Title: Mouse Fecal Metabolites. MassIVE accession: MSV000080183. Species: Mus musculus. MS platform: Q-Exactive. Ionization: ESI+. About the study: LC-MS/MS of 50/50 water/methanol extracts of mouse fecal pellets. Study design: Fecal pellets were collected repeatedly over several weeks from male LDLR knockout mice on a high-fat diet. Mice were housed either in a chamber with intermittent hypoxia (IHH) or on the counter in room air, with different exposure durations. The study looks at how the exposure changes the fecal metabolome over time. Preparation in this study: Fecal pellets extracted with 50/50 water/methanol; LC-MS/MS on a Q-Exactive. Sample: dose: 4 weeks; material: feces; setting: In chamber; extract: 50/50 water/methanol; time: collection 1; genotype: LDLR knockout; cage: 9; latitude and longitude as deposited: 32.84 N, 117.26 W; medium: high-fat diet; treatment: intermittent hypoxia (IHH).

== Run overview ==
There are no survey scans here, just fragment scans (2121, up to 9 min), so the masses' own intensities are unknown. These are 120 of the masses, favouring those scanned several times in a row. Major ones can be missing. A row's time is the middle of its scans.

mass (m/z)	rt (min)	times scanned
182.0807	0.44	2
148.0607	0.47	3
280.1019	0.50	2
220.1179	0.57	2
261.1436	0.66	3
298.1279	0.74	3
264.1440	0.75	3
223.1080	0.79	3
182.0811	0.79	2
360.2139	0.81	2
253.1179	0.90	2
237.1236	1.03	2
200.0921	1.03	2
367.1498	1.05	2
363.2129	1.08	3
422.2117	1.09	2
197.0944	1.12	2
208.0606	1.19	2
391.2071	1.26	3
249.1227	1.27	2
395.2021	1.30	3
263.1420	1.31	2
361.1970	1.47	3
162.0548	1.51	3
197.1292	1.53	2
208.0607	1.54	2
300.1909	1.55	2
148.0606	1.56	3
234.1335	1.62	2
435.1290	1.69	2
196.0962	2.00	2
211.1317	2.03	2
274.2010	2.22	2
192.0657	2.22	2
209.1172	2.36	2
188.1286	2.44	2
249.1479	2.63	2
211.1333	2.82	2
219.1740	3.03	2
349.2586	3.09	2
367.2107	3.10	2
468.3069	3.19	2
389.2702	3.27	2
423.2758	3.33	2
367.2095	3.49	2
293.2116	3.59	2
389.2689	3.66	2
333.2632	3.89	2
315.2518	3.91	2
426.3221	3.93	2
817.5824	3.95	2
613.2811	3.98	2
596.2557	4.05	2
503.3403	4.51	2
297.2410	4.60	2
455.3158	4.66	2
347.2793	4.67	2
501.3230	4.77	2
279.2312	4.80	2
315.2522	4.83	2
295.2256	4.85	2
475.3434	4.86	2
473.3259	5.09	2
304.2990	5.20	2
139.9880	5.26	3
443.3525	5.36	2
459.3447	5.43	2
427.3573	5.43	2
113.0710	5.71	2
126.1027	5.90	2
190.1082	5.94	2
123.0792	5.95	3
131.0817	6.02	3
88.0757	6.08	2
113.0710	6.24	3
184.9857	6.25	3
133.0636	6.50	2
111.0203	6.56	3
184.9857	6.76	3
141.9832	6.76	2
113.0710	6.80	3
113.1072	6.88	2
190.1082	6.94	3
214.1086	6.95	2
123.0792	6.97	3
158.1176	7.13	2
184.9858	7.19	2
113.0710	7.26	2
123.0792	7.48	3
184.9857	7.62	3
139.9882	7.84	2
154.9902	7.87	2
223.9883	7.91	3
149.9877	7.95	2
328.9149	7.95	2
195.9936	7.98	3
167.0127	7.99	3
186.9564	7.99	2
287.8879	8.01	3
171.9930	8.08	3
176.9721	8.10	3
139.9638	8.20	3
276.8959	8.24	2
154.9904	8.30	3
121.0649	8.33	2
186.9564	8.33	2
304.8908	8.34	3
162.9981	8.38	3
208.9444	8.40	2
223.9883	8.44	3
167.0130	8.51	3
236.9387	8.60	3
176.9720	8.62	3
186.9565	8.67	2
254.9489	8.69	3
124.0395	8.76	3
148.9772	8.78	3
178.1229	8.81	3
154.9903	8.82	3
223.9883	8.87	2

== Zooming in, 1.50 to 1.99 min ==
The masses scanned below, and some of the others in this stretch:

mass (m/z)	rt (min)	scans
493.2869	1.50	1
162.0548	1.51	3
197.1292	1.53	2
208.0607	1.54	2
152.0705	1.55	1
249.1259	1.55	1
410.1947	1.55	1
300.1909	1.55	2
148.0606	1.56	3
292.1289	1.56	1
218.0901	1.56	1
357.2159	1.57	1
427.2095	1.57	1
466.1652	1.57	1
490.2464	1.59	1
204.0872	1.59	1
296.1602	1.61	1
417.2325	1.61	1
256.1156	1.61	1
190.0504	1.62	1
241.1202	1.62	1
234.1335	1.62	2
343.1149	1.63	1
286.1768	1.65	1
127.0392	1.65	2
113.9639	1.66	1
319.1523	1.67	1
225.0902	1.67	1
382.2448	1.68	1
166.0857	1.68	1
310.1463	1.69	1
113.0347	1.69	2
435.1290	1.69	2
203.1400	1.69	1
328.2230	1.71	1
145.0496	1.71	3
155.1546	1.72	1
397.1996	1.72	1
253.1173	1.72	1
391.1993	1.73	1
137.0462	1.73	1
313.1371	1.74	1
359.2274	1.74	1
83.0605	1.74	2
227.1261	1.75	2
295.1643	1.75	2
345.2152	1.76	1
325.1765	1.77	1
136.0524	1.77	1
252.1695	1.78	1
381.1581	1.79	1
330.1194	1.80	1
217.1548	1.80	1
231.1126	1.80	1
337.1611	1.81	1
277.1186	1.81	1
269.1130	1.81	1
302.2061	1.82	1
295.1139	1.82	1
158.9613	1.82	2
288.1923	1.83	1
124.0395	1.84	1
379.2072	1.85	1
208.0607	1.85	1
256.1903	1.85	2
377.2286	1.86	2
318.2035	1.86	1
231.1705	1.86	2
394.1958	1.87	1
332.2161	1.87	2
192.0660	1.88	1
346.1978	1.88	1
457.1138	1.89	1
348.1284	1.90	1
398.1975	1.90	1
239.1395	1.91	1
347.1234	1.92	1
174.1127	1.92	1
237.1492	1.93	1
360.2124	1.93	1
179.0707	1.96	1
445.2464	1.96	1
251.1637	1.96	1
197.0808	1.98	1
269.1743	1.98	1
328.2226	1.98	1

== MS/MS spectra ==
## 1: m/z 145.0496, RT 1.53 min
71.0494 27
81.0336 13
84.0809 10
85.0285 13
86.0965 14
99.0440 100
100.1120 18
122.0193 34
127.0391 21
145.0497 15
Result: Mass differences fit H2O to 127.0391, CH2O2 to 99.0440, C2H4O2 to 85.0285, C2H2O3 to 71.0494. Small ions: 85.0285 C4H5O2+. No formula scored well. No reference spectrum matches.

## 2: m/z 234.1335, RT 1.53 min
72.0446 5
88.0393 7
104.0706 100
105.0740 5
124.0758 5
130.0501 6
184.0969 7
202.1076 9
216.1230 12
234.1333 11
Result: [M+H]+ of C10H19NO5; best candidate, uncertain: Methyl pantothenate, COC(=O)CCNC(=O)C(O)C(C)(C)CO. Estimated probability 0.65. Likely class: Carboxylic acids and derivatives.
Possible structures for C10H19NO5 [M+H]+ (probability):
- Methyl pantothenate, COC(=O)CCNC(=O)C(O)C(C)(C)CO (0.65)
- none of these (0.35)
Assigned peaks:
- 234.1333 C10H20NO5+ (precursor)
- 216.1230 C10H18NO4+ (loss of H2O)
- 202.1076 C9H16NO4+ (loss of CH4O)
- 184.0969 C9H14NO3+
- 130.0501 C5H8NO3+
- 124.0758 C7H10NO+
- 104.0706 C4H10NO2+
- 88.0393 C3H6NO2+
- 72.0446 C3H6NO+

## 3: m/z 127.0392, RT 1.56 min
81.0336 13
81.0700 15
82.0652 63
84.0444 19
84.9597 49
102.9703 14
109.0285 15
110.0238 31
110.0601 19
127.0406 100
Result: Mass differences fit H2O to 109.0285, CH2O2 to 81.0336. No formula scored well. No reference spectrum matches.

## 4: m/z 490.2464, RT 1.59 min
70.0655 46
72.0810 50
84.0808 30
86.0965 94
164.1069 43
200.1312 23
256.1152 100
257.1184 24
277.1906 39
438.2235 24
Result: Small ions: 86.0965 C5H12N+, 84.0808 C5H10N+, 72.0810 C4H10N+, 70.0655 C4H8N+. Possible markers: 86.0965 (leucine or isoleucine immonium), 84.0808 (lysine or pipecolate immonium), 70.0655 (proline immonium). No formula scored well. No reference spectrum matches.

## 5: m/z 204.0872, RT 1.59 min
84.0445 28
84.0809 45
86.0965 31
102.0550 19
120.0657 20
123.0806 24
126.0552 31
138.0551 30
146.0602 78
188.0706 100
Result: Ion formula probably C8H14NO5+.

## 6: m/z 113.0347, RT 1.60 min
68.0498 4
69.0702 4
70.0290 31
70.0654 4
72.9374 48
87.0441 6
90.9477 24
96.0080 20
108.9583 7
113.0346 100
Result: Likely Uracil, O=c1cc[nH]c(=O)[nH]1 (C4H4N2O2, [M+H]+).

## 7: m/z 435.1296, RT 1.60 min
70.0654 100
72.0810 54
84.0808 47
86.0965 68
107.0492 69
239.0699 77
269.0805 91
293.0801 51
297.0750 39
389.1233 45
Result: Mass differences fit CH2O2 to 389.1233. Small ions: 86.0965 C5H12N+, 84.0808 C5H10N+, 72.0810 C4H10N+, 70.0654 C4H8N+. Possible markers: 86.0965 (leucine or isoleucine immonium), 84.0808 (lysine or pipecolate immonium), 70.0654 (proline immonium). Candidate ion formulas, none certain: C22H19N4O6+ 0.17. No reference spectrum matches.

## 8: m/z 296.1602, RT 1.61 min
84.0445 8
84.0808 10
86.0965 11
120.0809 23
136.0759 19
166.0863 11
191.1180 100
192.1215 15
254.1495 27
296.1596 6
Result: C14H22N3O4+; most likely C14H18N2O4 as [M+NH4]+. No structure assigned. Estimated probability 0.84.
Possible structures for C14H18N2O4 [M+NH4]+ (probability):
- 2-(2-acetamidopropanoylamino)-3-phenylpropanoic acid, CC(=O)NC(C)C(=O)NC(Cc1ccccc1)C(=O)O (0.10)
- none of these (0.90)
Assigned peaks:
- 296.1596 C14H22N3O4+ (precursor)
- 254.1495 C12H20N3O3+ (loss of C2H2O)
- 191.1180 C11H15N2O+
- 166.0863 C9H12NO2+
- 136.0759 C8H10NO+
- 120.0809 C8H10N+
- 86.0965 C5H12N+
- 84.0808 C5H10N+
- 84.0445 C4H6NO+

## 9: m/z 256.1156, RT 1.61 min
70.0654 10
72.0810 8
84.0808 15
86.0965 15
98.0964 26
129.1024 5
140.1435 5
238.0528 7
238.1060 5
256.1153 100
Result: Appears at about the same time as scan 2, and together they fit one molecule, C10H19NO5, as [M+H]+ there and [M+Na]+ here. So this ion is probably C10H19NNaO5+.
Possible structures for C10H19NO5 [M+Na]+ (probability):
- Hopantenic acid, CC(C)(CO)C(O)C(=O)NCCCC(=O)O (0.45)
- none of these (0.55)
Assigned peaks:
- 256.1153 C10H19NNaO5+ (precursor)
- 238.1060 C10H17NNaO4+ (loss of H2O)
- 98.0964 C6H12N+
- 86.0965 C5H12N+
- 84.0808 C5H10N+
- 72.0810 C4H10N+
- 70.0654 C4H8N+

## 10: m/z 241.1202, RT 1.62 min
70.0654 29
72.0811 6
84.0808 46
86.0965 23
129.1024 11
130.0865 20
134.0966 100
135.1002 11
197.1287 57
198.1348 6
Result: C11H17N2O4+; most likely C11H16N2O4 as [M+H]+. No structure assigned. Estimated probability 0.87. Likely class: Carboxylic acids and derivatives.
Possible structures for C11H16N2O4 [M+H]+ (probability):
- NC(CCCCn1cccc1C(=O)O)C(=O)O (in silico) (0.12)
- none of these (0.88)
Assigned peaks:
- 197.1287 C10H17N2O2+ (loss of CO2)
- 134.0966 C9H12N+
- 130.0865 C6H12NO2+
- 129.1024 C6H13N2O+
- 86.0965 C5H12N+
- 84.0808 C5H10N+
- 72.0811 C4H10N+
- 70.0654 C4H8N+

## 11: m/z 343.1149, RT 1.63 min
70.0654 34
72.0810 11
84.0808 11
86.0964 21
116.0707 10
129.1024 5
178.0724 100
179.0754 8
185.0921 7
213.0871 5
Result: Small ions: 116.0707 C5H10NO2+, 86.0964 C5H12N+, 84.0808 C5H10N+, 72.0810 C4H10N+, 70.0654 C4H8N+. Possible markers: 86.0964 (leucine or isoleucine immonium), 70.0654 (proline immonium). No formula scored well. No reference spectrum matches.

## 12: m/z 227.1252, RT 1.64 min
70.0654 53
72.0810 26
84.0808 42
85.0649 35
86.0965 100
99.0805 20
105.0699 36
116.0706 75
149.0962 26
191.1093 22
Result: Small ions: 86.0965 C5H12N+, 84.0808 C5H10N+, 72.0810 C4H10N+, 70.0654 C4H8N+. Possible markers: 86.0965 (leucine or isoleucine immonium), 84.0808 (lysine or pipecolate immonium), 70.0654 (proline immonium). No formula scored well. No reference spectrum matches.

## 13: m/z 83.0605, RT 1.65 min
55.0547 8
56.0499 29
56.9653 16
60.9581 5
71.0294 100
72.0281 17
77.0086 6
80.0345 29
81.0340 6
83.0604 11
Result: Ion formula probably C4H7N2+. This spectrum alone may not be enough to confirm it. Much of the strong signal is not assigned to this ion.

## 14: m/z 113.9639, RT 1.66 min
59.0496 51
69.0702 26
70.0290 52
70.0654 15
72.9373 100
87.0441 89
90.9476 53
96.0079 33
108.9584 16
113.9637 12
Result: Likely iron adduct ion: FeC2H4NO+. Estimated probability 0.97.

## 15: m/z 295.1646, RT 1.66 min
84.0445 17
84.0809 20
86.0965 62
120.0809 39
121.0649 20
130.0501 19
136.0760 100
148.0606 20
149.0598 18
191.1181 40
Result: [M+H]+ of C15H22N2O4; probably H-Tyr-Leu-OH, CC(C)CC(NC(=O)C(N)Cc1ccc(O)cc1)C(=O)O or a near isomer. Estimated probability 0.77. Likely class: Carboxylic acids and derivatives.
Assigned peaks:
- 191.1181 C11H15N2O+
- 149.0598 C9H9O2+
- 148.0606 C5H10NO4+
- 136.0760 C8H10NO+
- 130.0501 C5H8NO3+
- 121.0649 C8H9O+
- 120.0809 C8H10N+
- 86.0965 C5H12N+
- 84.0809 C5H10N+
- 84.0445 C4H6NO+

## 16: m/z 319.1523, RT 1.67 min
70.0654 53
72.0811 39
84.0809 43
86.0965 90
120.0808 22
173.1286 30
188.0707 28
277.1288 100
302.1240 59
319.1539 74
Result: Small ions: 120.0808 C8H10N+, 86.0965 C5H12N+, 84.0809 C5H10N+, 72.0811 C4H10N+, 70.0654 C4H8N+. Possible markers: 120.0808 (phenylalanine immonium), 86.0965 (leucine or isoleucine immonium), 84.0809 (lysine or pipecolate immonium). Candidate ion formulas, none certain: C13H23N2O7+ 0.20. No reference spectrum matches.

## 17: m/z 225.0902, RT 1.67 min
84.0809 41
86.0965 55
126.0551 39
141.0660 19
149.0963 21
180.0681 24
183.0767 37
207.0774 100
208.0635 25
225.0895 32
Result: Mass differences fit NH3 to 208.0635, CH3NO to 180.0681. Small ions: 86.0965 C5H12N+, 84.0809 C5H10N+. Possible markers: 86.0965 (leucine or isoleucine immonium), 84.0809 (lysine or pipecolate immonium). No formula scored well. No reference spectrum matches.

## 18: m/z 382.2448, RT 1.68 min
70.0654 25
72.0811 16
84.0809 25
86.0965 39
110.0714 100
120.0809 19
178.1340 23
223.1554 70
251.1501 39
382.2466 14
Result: [M+H]+ of C18H31N5O4; a weak lead is CCC(C)C(NC(=O)C(Cc1cnc[nH]1)NC(=O)C(N)CC(C)C)C(=O)O or something close to it. Estimated probability 0.52. Likely class: Polypeptides.
Assigned peaks:
- 382.2466 C18H32N5O4+ (precursor)
- 251.1501 C12H19N4O2+
- 223.1554 C11H19N4O+
- 178.1340 C10H16N3+
- 120.0809 C8H10N+
- 110.0714 C5H8N3+
- 86.0965 C5H12N+
- 84.0809 C5H10N+
- 72.0811 C4H10N+
- 70.0654 C4H8N+

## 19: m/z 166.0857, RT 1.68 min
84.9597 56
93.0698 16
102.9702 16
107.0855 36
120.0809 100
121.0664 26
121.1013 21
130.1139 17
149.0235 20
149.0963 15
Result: C9H12NO2+; most likely C9H11NO2 as [M+H]+. No structure assigned.

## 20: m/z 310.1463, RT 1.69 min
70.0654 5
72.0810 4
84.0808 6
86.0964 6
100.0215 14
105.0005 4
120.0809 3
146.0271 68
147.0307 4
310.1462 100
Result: Candidate ion formulas, none certain: C16H24NO3S+ 0.87. If right, neutral C16H23NO3S, [M+H]+. If C16H24NO3S+: fragments: 146.0271 C5H8NO2S+, 120.0809 C8H10N+, 105.0005 C3H5O2S+, 100.0215 C4H6NS+, 86.0964 C5H12N+, 84.0808 C5H10N+, 72.0810 C4H10N+, 70.0654 C4H8N+. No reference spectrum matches.

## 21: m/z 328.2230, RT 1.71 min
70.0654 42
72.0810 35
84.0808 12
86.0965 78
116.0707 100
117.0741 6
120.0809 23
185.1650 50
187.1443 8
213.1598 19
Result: C16H30N3O4+; most likely C16H29N3O4 as [M+H]+. No structure assigned. Estimated probability 0.96. Likely class: Carboxylic acids and derivatives.
Possible structures for C16H29N3O4 [M+H]+ (probability):
- Ile-Val-Pro, CCC(C)C(N)C(=O)NC(C(=O)N1CCCC1C(=O)O)C(C)C (0.10)
- Val-Ile-Pro, CCC(C)C(NC(=O)C(N)C(C)C)C(=O)N1CCCC1C(=O)O (0.08)
- Leu-Val-Pro, CC(C)CC(N)C(=O)NC(C(=O)N1CCCC1C(=O)O)C(C)C (0.06)
- Val-Leu-Pro, CC(C)CC(NC(=O)C(N)C(C)C)C(=O)N1CCCC1C(=O)O (0.04)
- none of these (0.72)
Assigned peaks:
- 213.1598 C11H21N2O2+
- 187.1443 C9H19N2O2+
- 185.1650 C10H21N2O+
- 120.0809 C8H10N+
- 116.0707 C5H10NO2+
- 86.0965 C5H12N+
- 84.0808 C5H10N+
- 72.0810 C4H10N+
- 70.0654 C4H8N+

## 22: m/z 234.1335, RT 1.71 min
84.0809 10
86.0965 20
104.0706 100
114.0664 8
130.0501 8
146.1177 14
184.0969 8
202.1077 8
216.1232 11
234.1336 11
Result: [M+H]+ of C10H19NO5; best candidate, uncertain: Methyl pantothenate, COC(=O)CCNC(=O)C(O)C(C)(C)CO. Estimated probability 0.61. Likely class: Carboxylic acids and derivatives.
Possible structures for C10H19NO5 [M+H]+ (probability):
- Methyl pantothenate, COC(=O)CCNC(=O)C(O)C(C)(C)CO (0.61)
- none of these (0.39)
Assigned peaks:
- 234.1336 C10H20NO5+ (precursor)
- 216.1232 C10H18NO4+ (loss of H2O)
- 202.1077 C9H16NO4+ (loss of CH4O)
- 184.0969 C9H14NO3+
- 146.1177 C7H16NO2+ (loss of C3H4O3)
- 130.0501 C5H8NO3+
- 104.0706 C4H10NO2+
- 86.0965 C5H12N+
- 84.0809 C5H10N+

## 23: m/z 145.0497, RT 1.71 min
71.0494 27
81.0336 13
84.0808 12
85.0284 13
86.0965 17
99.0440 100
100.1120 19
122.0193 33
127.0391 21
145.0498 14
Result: Mass differences fit H2O to 127.0391, CH2O2 to 99.0440, C2H4O2 to 85.0284, C2H2O3 to 71.0494. Small ions: 85.0284 C4H5O2+. No formula scored well. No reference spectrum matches.

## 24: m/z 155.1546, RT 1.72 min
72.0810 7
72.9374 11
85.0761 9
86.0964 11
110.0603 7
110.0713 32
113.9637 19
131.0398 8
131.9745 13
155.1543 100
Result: Small ions: 86.0964 C5H12N+, 85.0761 C4H9N2+, 72.0810 C4H10N+. Possible markers: 86.0964 (leucine or isoleucine immonium). No formula scored well. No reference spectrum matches.

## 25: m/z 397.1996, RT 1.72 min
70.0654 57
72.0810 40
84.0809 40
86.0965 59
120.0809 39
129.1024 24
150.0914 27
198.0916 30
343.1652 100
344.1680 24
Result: C19H29N2O7+; most likely C19H28N2O7 as [M+H]+. No structure assigned. A better scan would help confirm this. Estimated probability 0.81.
Assigned peaks:
- 343.1652 C19H23N2O4+ (loss of 3 H2O)
- 198.0916 C13H12NO+
- 150.0914 C9H12NO+
- 129.1024 C6H13N2O+
- 120.0809 C8H10N+
- 86.0965 C5H12N+
- 84.0809 C5H10N+
- 72.0810 C4H10N+
- 70.0654 C4H8N+

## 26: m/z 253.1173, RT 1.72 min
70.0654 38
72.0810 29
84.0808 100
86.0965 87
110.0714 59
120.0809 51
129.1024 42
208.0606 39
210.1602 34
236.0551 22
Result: Ion formula probably C12H17N2O4+. Estimated probability 0.68.
Assigned peaks:
- 208.0606 C10H10NO4+ (loss of C2H7N)
- 129.1024 C6H13N2O+
- 120.0809 C8H10N+
- 86.0965 C5H12N+
- 84.0808 C5H10N+
- 72.0810 C4H10N+
- 70.0654 C4H8N+

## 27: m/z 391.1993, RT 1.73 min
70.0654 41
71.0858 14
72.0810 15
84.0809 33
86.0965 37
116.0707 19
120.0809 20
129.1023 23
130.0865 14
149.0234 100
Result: C19H27N4O5+; most likely C19H26N4O5 as [M+H]+. No structure assigned. A better scan would help confirm this. Estimated probability 0.87.
Possible structures for C19H26N4O5 [M+H]+ (probability):
- Pro-Phe-Gln, NC(=O)CCC(NC(=O)C(Cc1ccccc1)NC(=O)C1CCCN1)C(=O)O (0.06)
- Pro-Gln-Phe, NC(=O)CCC(NC(=O)C1CCCN1)C(=O)NC(Cc1ccccc1)C(=O)O (0.05)
- none of these (0.89)
Assigned peaks:
- 149.0234 C8H5O3+
- 130.0865 C6H12NO2+
- 129.1023 C6H13N2O+
- 120.0809 C8H10N+
- 116.0707 C5H10NO2+
- 86.0965 C5H12N+
- 84.0809 C5H10N+
- 72.0810 C4H10N+
- 71.0858 C5H11+
- 70.0654 C4H8N+

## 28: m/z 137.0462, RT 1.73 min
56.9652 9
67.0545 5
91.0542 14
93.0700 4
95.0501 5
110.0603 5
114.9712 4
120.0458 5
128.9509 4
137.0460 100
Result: C5H5N4O+; most likely C5H4N4O as [M+H]+. No structure assigned.

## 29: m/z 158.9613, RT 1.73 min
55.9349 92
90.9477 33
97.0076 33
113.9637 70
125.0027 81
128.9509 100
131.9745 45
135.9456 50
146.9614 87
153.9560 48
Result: Likely salt cluster ion. Estimated probability 0.80.

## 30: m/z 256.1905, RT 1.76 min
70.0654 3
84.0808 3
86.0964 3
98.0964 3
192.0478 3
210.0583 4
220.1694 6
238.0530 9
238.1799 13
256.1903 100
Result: C14H26NO3+; most likely C14H25NO3 as [M+H]+. No structure assigned. Estimated probability 0.76.
Assigned peaks:
- 256.1903 C14H26NO3+ (precursor)
- 238.1799 C14H24NO2+ (loss of H2O)
- 220.1694 C14H22NO+ (loss of 2 H2O)
- 98.0964 C6H12N+
- 86.0964 C5H12N+
- 84.0808 C5H10N+
- 70.0654 C4H8N+

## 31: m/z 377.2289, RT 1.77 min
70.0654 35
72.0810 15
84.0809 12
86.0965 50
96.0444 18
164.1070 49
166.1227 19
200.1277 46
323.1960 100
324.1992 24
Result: C17H33N2O7+; most likely C17H32N2O7 as [M+H]+. No structure assigned. Estimated probability 0.90. Likely class: Carboxylic acids and derivatives.
Assigned peaks:
- 323.1960 C17H27N2O4+ (loss of 3 H2O)
- 200.1277 C10H18NO3+
- 166.1227 C10H16NO+
- 164.1070 C10H14NO+
- 96.0444 C5H6NO+
- 86.0965 C5H12N+
- 84.0809 C5H10N+
- 72.0810 C4H10N+
- 70.0654 C4H8N+

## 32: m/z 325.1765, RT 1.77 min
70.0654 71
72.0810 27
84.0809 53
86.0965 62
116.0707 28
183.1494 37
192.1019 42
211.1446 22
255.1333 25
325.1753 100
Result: Small ions: 116.0707 C5H10NO2+, 86.0965 C5H12N+, 84.0809 C5H10N+, 72.0810 C4H10N+, 70.0654 C4H8N+. Possible markers: 86.0965 (leucine or isoleucine immonium), 84.0809 (lysine or pipecolate immonium), 70.0654 (proline immonium). Candidate ion formulas, none certain: C16H25N2O5+ 0.15. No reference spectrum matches.

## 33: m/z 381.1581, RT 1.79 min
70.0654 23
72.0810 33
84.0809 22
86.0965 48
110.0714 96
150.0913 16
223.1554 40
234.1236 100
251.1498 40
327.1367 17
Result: Small ions: 86.0965 C5H12N+, 84.0809 C5H10N+, 72.0810 C4H10N+, 70.0654 C4H8N+. Possible markers: 86.0965 (leucine or isoleucine immonium), 84.0809 (lysine or pipecolate immonium), 70.0654 (proline immonium). No formula scored well. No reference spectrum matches.

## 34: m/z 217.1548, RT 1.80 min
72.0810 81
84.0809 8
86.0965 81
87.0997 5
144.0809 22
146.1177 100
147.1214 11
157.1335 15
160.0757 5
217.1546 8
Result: C10H21N2O3+; most likely C10H20N2O3 as [M+H]+. No structure assigned. Estimated probability 0.99. Likely class: Carboxylic acids and derivatives.
Possible structures for C10H20N2O3 [M+H]+ (probability):
- Valylvaline, CC(C)C(N)C(=O)NC(C(=O)O)C(C)C (0.17)
- none of these (0.83)
Assigned peaks:
- 217.1546 C10H21N2O3+ (precursor)
- 157.1335 C8H17N2O+ (loss of C2H4O2)
- 146.1177 C7H16NO2+ (loss of C3H5NO)
- 86.0965 C5H12N+
- 84.0809 C5H10N+
- 72.0810 C4H10N+

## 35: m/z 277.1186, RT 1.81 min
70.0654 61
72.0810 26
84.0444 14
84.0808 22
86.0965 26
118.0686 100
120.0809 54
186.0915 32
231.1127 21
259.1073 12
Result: C14H17N2O4+; most likely C14H16N2O4 as [M+H]+. No structure assigned. A better scan would help confirm this. Estimated probability 0.87.
Assigned peaks:
- 259.1073 C14H15N2O3+ (loss of H2O)
- 231.1127 C13H15N2O2+ (loss of CH2O2)
- 186.0915 C12H12NO+ (loss of C2H5NO3)
- 120.0809 C8H10N+
- 86.0965 C5H12N+
- 84.0808 C5H10N+
- 84.0444 C4H6NO+
- 72.0810 C4H10N+
- 70.0654 C4H8N+

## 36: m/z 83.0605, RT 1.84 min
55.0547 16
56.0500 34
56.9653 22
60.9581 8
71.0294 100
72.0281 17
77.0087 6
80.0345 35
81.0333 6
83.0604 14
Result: Ion formula C4H7N2+; adduct and structure open. A better scan would help confirm this. Much of the strong signal is not assigned to this ion.

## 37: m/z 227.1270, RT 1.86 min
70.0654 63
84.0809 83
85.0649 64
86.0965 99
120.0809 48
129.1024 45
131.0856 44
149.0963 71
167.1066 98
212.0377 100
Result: Mass differences fit C2H4O2 to 167.1066. Small ions: 120.0809 C8H10N+, 86.0965 C5H12N+, 84.0809 C5H10N+, 70.0654 C4H8N+. Possible markers: 120.0809 (phenylalanine immonium), 86.0965 (leucine or isoleucine immonium), 84.0809 (lysine or pipecolate immonium). No formula scored well. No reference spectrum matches.

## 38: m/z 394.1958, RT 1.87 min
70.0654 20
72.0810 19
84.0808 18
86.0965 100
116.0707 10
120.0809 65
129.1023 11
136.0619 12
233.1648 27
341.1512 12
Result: C19H28N3O6+; most likely C19H27N3O6 as [M+H]+. No structure assigned. Estimated probability 0.95. Likely class: Carboxylic acids and derivatives.
Possible structures for C19H27N3O6 [M+H]+ (probability):
- Ile-Phe-Asp, CCC(C)C(N)C(=O)NC(Cc1ccccc1)C(=O)NC(CC(=O)O)C(=O)O (0.51)
- Leu-Phe-Asp, CC(C)CC(N)C(=O)NC(Cc1ccccc1)C(=O)NC(CC(=O)O)C(=O)O (0.09)
- none of these (0.40)
Assigned peaks:
- 341.1512 C19H21N2O4+ (loss of 2 H2O + NH3)
- 233.1648 C14H21N2O+
- 129.1023 C6H13N2O+
- 120.0809 C8H10N+
- 116.0707 C5H10NO2+
- 86.0965 C5H12N+
- 84.0808 C5H10N+
- 72.0810 C4H10N+
- 70.0654 C4H8N+

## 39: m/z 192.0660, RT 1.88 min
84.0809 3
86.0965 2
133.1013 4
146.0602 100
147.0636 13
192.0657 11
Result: [M+H]+ of C10H9NO3; best candidate, uncertain: 5-hydroxyindole-3-acetic acid, O=C(O)Cc1c[nH]c2ccc(O)cc12. Estimated probability 0.56. Likely class: Indoles and derivatives.
Possible structures for C10H9NO3 [M+H]+ (probability):
- 5-hydroxyindole-3-acetic acid, O=C(O)Cc1c[nH]c2ccc(O)cc12 (0.56)
- (2-oxo-2,3-dihydro-1H-indol-3-yl)acetic acid, O=C(O)CC1C(O)=Nc2ccccc21 (0.07)
- none of these (0.37)
Assigned peaks:
- 192.0657 C10H10NO3+ (precursor)
- 146.0602 C9H8NO+ (loss of CH2O2)

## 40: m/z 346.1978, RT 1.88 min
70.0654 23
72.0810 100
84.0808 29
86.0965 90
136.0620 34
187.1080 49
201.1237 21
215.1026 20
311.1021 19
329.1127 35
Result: C15H28N3O6+; most likely C15H27N3O6 as [M+H]+. No structure assigned. Estimated probability 0.98.
Assigned peaks:
- 215.1026 C9H15N2O4+
- 201.1237 C9H17N2O3+
- 187.1080 C8H15N2O3+
- 86.0965 C5H12N+
- 84.0808 C5H10N+
- 72.0810 C4H10N+
- 70.0654 C4H8N+

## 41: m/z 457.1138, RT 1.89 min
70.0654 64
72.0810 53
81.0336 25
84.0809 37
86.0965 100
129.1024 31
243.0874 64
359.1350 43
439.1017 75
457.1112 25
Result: [M+H]+ of C17H21N4O9P; best candidate, uncertain: flavin mononucleotide, Cc1cc2nc3c(O)nc(=O)nc-3n(CC(O)C(O)C(O)COP(=O)(O)O)c2cc1C. Estimated probability 0.61. Likely class: Pteridines and derivatives.
Possible structures for C17H21N4O9P [M+H]+ (probability):
- flavin mononucleotide, Cc1cc2nc3c(O)nc(=O)nc-3n(CC(O)C(O)C(O)COP(=O)(O)O)c2cc1C (0.61)
- Cc1cc2nc3c(=O)[nH]c(=O)nc-3n(CC(O)C(OP(=O)(O)O)C(O)CO)c2cc1C (0.14)
- Cc1cc2nc3c(=O)[nH]c(=O)nc-3n(CC(O)C(O)C(CO)OP(=O)(O)O)c2cc1C (0.09)
- Cc1ccc2c(nc3c(=O)[nH]c(=O)nc-3n2CC(O)C(O)C(O)COP(=O)(O)O)c1C (0.06)
- Cc1cc2nc3c(=O)n(P(=O)(O)O)c(=O)nc-3n(CC(O)C(O)C(O)CO)c2cc1C (0.05)
- none of these (0.05)
Assigned peaks:
- 457.1112 C17H22N4O9P+ (precursor)
- 439.1017 C17H20N4O8P+ (loss of H2O)
- 359.1350 C17H19N4O5+ (loss of H3PO4)
- 129.1024 C6H13N2O+
- 86.0965 C5H12N+
- 84.0809 C5H10N+
- 81.0336 C5H5O+
- 72.0810 C4H10N+
- 70.0654 C4H8N+

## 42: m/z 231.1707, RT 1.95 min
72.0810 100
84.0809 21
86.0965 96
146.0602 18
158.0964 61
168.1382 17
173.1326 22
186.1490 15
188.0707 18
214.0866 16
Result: C11H23N2O3+; most likely C11H22N2O3 as [M+H]+. No structure assigned. Estimated probability 0.92. Likely class: Carboxylic acids and derivatives.
Possible structures for C11H22N2O3 [M+H]+ (probability):
- Valylleucine, CC(C)CC(NC(=O)C(N)C(C)C)C(=O)O (0.20)
- ValylIsoleucine, CCC(C)C(NC(=O)C(N)C(C)C)C(=O)O (0.08)
- 2-(5-aminopentanoylamino)-4-methylpentanoic acid, CC(C)CC(NC(=O)CCCCN)C(=O)O (0.05)
- none of these (0.67)
Assigned peaks:
- 186.1490 C10H20NO2+ (loss of CH3NO)
- 168.1382 C10H18NO+ (loss of CH5NO2)
- 86.0965 C5H12N+
- 84.0809 C5H10N+
- 72.0810 C4H10N+

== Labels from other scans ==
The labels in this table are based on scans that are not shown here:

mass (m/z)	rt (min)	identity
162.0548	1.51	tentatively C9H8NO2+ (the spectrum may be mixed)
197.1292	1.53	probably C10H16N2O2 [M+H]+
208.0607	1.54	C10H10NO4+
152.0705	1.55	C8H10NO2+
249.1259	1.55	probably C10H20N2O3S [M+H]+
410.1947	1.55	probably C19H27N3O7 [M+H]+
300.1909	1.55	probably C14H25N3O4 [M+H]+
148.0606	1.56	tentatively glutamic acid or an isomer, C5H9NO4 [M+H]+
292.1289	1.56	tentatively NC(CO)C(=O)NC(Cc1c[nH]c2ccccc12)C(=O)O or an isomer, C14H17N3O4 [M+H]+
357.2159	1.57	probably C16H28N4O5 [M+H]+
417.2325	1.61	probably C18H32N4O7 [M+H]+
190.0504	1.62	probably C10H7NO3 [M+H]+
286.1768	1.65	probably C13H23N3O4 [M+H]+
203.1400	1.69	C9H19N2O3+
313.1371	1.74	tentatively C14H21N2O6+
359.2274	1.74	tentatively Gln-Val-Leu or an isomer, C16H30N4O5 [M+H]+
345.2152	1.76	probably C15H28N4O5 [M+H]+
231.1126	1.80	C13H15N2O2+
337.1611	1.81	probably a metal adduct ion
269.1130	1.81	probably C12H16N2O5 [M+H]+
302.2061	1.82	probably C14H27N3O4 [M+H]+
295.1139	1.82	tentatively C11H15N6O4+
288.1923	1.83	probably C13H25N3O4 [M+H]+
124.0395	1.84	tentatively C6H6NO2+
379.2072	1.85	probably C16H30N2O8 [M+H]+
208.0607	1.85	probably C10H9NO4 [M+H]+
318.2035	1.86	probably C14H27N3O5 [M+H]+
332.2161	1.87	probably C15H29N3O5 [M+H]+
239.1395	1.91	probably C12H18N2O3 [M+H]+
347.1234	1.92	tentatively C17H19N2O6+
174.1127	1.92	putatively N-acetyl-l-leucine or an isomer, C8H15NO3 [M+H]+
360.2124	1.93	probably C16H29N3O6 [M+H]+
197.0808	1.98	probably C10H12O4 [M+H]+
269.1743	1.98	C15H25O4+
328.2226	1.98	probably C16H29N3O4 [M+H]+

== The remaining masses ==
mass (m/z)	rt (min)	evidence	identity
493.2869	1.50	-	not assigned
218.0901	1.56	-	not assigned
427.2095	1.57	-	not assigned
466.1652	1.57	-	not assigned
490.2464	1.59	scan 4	not assigned
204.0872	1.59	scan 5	tentatively C8H14NO5+
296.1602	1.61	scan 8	probably C14H18N2O4 [M+NH4]+
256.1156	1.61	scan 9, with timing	probably [M+Na]+ of the molecule that gives 234.1335 (tentatively Methyl pantothenate)
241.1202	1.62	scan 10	probably C11H16N2O4 [M+H]+
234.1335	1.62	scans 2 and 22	tentatively Methyl pantothenate, C10H19NO5 [M+H]+
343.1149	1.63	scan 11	not assigned
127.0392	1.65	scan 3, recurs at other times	not assigned (perhaps background, or a peak's tail)
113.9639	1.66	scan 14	probably an iron adduct ion
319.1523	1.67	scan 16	not assigned
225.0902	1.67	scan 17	not assigned
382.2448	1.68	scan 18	tentatively CCC(C)C(NC(=O)C(Cc1cnc[nH]1)NC(=O)C(N)CC(C)C)C(=O)O or an isomer, C18H31N5O4 [M+H]+
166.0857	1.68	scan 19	probably C9H11NO2 [M+H]+
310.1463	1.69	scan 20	not assigned
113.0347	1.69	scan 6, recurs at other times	likely Uracil, C4H4N2O2 [M+H]+ (perhaps background, or a peak's tail)
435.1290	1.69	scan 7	not assigned
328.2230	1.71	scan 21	probably C16H29N3O4 [M+H]+
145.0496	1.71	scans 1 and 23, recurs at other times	not assigned (perhaps background, or a peak's tail)
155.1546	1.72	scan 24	not assigned
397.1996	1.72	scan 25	probably C19H28N2O7 [M+H]+
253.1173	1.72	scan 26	tentatively C12H17N2O4+
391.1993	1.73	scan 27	probably C19H26N4O5 [M+H]+
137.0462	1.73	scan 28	probably C5H4N4O [M+H]+
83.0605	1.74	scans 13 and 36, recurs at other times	tentatively C4H7N2+ (the spectrum may be mixed) (perhaps background, or a peak's tail)
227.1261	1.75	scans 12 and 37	not assigned
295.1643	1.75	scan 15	likely H-Tyr-Leu-OH or an isomer, C15H22N2O4 [M+H]+
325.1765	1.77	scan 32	not assigned
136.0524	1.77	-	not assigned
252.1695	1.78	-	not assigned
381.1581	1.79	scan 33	not assigned
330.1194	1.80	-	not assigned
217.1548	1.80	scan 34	probably C10H20N2O3 [M+H]+
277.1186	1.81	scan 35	probably C14H16N2O4 [M+H]+
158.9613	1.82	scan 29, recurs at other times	probably a salt cluster ion (perhaps background, or a peak's tail)
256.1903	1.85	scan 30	probably C14H25NO3 [M+H]+
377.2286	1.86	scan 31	probably C17H32N2O7 [M+H]+
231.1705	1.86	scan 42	probably C11H22N2O3 [M+H]+
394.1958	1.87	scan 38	probably C19H27N3O6 [M+H]+
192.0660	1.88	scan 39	tentatively 5-hydroxyindole-3-acetic acid, C10H9NO3 [M+H]+
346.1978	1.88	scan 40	probably C15H27N3O6 [M+H]+
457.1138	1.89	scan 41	tentatively flavin mononucleotide, C17H21N4O9P [M+H]+
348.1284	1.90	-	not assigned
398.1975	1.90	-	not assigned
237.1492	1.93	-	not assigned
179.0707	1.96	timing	probably [M+H-H2O]+ of the molecule that gives 197.0808 (C10H12O4)
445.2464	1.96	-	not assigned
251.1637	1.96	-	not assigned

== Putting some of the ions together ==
- At 1.62 min, 2 masses probably come from one molecule, tentatively Methyl pantothenate (C10H19NO5): 234.1335 [M+H]+ and 256.1156 [M+Na]+.
- At 1.98 min, 2 masses probably come from one molecule, C10H12O4: 197.0808 [M+H]+ and 179.0707 [M+H-H2O]+.